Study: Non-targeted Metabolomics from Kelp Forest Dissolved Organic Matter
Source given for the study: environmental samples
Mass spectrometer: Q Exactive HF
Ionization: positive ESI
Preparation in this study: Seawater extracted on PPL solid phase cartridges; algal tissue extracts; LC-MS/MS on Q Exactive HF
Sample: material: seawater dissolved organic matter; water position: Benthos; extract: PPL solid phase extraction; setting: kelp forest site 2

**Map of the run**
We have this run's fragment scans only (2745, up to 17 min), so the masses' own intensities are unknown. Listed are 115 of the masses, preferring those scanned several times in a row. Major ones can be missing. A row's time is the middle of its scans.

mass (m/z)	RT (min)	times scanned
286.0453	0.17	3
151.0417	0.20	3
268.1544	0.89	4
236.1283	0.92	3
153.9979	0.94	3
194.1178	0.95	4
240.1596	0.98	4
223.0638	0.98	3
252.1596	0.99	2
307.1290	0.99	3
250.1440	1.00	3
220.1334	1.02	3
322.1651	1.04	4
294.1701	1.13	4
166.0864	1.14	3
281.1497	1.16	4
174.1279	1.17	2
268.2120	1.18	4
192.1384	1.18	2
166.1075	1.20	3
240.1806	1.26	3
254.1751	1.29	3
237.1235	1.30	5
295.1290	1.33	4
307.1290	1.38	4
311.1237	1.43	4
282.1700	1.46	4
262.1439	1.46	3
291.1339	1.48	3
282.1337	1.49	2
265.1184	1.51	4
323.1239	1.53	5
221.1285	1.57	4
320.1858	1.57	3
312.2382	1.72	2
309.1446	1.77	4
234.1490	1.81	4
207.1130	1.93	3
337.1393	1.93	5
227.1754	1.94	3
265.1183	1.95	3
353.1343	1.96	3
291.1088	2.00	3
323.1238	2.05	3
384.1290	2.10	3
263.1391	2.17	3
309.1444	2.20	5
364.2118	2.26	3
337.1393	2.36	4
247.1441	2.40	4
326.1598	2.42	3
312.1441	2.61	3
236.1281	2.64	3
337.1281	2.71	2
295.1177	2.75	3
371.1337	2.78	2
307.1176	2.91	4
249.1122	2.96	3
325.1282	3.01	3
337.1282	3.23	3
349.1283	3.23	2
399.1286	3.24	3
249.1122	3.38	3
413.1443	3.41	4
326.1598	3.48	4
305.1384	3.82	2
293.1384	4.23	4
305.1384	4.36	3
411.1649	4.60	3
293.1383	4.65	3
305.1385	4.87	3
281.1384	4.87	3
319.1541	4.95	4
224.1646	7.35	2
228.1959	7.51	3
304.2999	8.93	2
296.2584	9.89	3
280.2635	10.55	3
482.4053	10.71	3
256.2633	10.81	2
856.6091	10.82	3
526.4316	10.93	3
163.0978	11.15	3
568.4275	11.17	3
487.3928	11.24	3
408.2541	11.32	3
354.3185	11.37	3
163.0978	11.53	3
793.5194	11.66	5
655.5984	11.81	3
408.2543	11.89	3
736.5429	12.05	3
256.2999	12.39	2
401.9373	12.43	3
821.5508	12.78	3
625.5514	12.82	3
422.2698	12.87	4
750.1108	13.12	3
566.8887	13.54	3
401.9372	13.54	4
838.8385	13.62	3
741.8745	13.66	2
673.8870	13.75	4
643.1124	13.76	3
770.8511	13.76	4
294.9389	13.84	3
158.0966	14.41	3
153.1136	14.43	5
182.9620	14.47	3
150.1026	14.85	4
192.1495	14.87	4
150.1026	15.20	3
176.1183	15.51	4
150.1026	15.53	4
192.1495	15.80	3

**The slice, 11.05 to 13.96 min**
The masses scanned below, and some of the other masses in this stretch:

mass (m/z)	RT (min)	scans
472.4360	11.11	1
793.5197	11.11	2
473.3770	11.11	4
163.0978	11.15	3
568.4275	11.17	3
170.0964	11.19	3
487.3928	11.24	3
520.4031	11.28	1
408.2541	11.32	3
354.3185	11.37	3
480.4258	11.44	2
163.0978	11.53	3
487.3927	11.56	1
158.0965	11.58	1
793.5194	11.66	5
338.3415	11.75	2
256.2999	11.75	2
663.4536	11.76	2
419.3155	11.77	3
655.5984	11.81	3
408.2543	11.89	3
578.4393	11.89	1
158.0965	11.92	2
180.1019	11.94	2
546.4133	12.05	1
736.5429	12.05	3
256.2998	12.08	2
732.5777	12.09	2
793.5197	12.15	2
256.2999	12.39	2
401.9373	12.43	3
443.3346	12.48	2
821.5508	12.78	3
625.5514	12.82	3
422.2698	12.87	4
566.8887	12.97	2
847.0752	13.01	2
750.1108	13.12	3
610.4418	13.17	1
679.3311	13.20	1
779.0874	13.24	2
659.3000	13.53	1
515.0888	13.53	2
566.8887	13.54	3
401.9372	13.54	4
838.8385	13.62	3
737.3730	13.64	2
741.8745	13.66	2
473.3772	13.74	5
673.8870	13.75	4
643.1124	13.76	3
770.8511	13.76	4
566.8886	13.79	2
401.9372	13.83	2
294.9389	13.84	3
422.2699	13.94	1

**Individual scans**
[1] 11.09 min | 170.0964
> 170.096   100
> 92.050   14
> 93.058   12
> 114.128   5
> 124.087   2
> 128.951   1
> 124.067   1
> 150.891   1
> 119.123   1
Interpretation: Ion formula probably C12H12N+. The call may need more than this one scan.
Peaks:
92.050: C6H6N+
93.058: C6H7N+•
170.096: precursor

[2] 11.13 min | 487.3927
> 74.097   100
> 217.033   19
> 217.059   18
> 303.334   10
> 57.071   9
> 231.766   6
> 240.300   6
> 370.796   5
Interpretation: Small ions: 74.097 C4H12N+. Formula candidates: C27H55N2O3S+, score 0.21. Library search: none.

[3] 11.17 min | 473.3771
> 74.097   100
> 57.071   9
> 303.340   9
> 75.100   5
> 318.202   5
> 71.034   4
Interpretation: Small ions: 74.097 C4H12N+, 57.071 C4H9+. Formula candidates: C26H53N2O3S+, score 0.24. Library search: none.

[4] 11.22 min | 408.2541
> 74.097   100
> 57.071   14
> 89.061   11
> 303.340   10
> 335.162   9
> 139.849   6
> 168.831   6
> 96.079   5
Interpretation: Small ions: 74.097 C4H12N+. Formula candidates: C26H34NO3+, score 0.23. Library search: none.

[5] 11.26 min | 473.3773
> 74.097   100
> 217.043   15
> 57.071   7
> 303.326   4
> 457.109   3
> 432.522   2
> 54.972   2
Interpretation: Small ions: 74.097 C4H12N+. Formula candidates: C26H53N2O3S+, score 0.35. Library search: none.

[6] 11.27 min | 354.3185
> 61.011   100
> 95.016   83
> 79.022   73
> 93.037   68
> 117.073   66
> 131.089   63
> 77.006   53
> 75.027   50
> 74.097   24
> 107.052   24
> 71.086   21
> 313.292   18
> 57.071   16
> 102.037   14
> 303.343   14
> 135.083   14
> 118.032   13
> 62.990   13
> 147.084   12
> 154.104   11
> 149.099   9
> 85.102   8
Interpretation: Small ions: 85.102 C6H13+, 74.097 C4H12N+, 71.086 C5H11+, 57.071 C4H9+. No formula scored well. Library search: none.

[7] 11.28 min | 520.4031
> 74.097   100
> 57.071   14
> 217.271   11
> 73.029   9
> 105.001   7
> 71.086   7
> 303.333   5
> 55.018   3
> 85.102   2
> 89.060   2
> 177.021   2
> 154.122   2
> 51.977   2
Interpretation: Small ions: 74.097 C4H12N+, 73.029 C3H5O2+, 71.086 C5H11+. Formula candidates: C28H58NO5S+, score 0.50. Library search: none.

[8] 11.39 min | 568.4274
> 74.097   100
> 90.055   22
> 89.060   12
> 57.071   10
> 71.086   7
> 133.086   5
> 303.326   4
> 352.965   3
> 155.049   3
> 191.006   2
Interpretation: Small ions: 90.055 C3H8NO2+, 89.060 C4H9O2+, 74.097 C4H12N+, 71.086 C5H11+, 57.071 C4H9+. Formula candidates: C36H59NO2P+, score 0.15. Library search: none.

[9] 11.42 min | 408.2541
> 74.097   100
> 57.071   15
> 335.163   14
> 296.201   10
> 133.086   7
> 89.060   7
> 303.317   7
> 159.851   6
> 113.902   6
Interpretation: Small ions: 133.086 C6H13O3+, 89.060 C4H9O2+, 74.097 C4H12N+. Formula candidates: C26H34NO3+, score 0.34. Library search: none.

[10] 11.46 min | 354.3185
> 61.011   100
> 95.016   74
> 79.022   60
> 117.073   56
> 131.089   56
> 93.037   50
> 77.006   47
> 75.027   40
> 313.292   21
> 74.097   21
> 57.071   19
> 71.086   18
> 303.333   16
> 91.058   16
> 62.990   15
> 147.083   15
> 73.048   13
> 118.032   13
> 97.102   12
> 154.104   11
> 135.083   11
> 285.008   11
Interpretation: Small ions: 97.102 C7H13+, 74.097 C4H12N+, 71.086 C5H11+. No formula scored well. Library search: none.

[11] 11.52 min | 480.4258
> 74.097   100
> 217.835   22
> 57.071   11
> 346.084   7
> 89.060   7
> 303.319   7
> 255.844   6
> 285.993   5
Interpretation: Ion formula probably C26H58NO6+. Likely class: Organooxygen compounds. This scan alone may not settle the call.
Peaks:
57.071: C4H9+

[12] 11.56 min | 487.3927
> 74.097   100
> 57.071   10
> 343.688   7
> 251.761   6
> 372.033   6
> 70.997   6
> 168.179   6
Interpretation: Small ions: 74.097 C4H12N+. Formula candidates: C27H55N2O3S+, score 0.11. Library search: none.

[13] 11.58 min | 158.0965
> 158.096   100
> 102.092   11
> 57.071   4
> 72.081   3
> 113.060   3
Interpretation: Ion formula probably C11H12N+. May be an in-source fragment.

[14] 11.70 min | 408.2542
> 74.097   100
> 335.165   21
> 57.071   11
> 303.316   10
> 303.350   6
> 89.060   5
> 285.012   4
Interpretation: Small ions: 74.097 C4H12N+. Formula candidates: C26H34NO3+, score 0.33. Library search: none.

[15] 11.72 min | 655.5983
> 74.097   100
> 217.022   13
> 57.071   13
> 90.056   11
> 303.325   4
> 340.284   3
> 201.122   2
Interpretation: Small ions: 90.056 C3H8NO2+, 74.097 C4H12N+. Formula candidates: C39H79N2O5+, score 0.35. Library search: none.

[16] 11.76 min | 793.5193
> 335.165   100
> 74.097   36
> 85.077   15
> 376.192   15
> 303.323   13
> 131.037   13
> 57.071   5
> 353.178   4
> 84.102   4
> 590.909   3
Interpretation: Small ions: 85.077 C4H9N2+, 74.097 C4H12N+. No formula scored well. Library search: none.

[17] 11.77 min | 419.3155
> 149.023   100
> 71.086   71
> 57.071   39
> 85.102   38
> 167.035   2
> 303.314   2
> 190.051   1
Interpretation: Likely formula C26H42O4 ([M+H]+, ion C26H43O4+). Likely class: Benzene and substituted derivatives.
Peaks:
57.071: C4H9+
71.086: C5H11+
85.102: C6H13+
149.023: C8H5O3+

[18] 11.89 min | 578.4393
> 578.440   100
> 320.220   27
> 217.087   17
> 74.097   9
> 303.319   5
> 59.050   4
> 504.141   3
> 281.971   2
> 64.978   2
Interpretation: Likely formula C32H61NO6 ([M+Na]+, ion C32H61NNaO6+). This ion alone may not settle the call.
Peaks:
59.050: C3H7O+
74.097: C4H12N+
217.087: C13H13O3+
320.220: C17H31NNaO3+
578.440: precursor

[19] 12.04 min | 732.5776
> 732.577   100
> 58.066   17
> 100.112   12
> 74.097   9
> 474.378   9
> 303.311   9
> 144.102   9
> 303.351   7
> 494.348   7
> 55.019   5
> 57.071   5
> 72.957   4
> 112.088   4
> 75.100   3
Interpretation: Small ions: 100.112 C6H14N+, 74.097 C4H12N+, 58.066 C3H8N+, 57.071 C4H9+. No formula scored well. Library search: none.

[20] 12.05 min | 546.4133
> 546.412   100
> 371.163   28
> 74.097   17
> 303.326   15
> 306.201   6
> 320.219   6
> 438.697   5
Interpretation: Ion formula probably C28H61KNO6+. This ion alone may not settle the call.

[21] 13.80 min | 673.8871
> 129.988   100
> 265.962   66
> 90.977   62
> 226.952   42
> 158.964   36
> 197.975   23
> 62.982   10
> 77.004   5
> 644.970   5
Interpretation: Reads as inorganic or metal-containing ion.

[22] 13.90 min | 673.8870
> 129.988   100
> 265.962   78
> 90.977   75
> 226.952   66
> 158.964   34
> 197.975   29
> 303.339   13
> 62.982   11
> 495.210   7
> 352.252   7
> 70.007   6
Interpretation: Reads as inorganic or metal-containing ion.

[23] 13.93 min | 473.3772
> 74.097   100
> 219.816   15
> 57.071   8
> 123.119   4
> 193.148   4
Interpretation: Small ions: 74.097 C4H12N+. Formula candidates: C26H53N2O3S+, score 0.13. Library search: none.

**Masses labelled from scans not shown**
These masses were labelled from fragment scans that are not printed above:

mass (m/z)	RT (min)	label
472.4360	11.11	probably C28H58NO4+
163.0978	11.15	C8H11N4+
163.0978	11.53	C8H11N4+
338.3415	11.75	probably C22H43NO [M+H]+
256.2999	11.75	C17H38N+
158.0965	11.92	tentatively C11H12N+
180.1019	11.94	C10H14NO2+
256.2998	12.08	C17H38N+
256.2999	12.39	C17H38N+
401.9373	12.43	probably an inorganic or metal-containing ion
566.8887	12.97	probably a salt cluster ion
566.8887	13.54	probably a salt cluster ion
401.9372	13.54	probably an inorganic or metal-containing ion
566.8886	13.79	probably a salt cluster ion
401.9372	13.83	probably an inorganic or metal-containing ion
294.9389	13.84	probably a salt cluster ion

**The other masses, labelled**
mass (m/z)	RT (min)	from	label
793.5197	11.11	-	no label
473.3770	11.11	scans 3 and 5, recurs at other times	no label (perhaps background, or a peak's tail)
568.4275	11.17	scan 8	no label
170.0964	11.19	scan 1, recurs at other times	tentatively C12H12N+ (perhaps background, or a peak's tail)
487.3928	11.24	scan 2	no label
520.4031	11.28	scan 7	no label
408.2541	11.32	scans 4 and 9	no label
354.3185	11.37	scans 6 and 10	no label
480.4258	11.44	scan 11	tentatively C26H58NO6+, in a PEG-type series, so probably a contaminant
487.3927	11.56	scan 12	no label
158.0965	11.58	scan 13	tentatively C11H12N+
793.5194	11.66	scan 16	no label
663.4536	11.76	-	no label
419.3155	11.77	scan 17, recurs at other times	probably C26H42O4 [M+H]+ (perhaps background, or a peak's tail)
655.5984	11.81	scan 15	no label
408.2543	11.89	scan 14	no label
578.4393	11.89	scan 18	probably C32H61NO6 [M+Na]+
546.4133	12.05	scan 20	tentatively C28H61KNO6+
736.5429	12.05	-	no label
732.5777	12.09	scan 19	no label
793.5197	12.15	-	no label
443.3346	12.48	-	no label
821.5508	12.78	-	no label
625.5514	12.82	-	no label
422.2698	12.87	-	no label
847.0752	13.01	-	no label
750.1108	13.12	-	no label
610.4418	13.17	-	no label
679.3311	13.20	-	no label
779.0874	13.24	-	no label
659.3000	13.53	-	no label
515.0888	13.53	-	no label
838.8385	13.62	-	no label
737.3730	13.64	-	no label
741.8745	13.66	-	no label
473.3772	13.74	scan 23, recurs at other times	no label (perhaps background, or a peak's tail)
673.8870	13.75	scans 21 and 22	probably an inorganic or metal-containing ion
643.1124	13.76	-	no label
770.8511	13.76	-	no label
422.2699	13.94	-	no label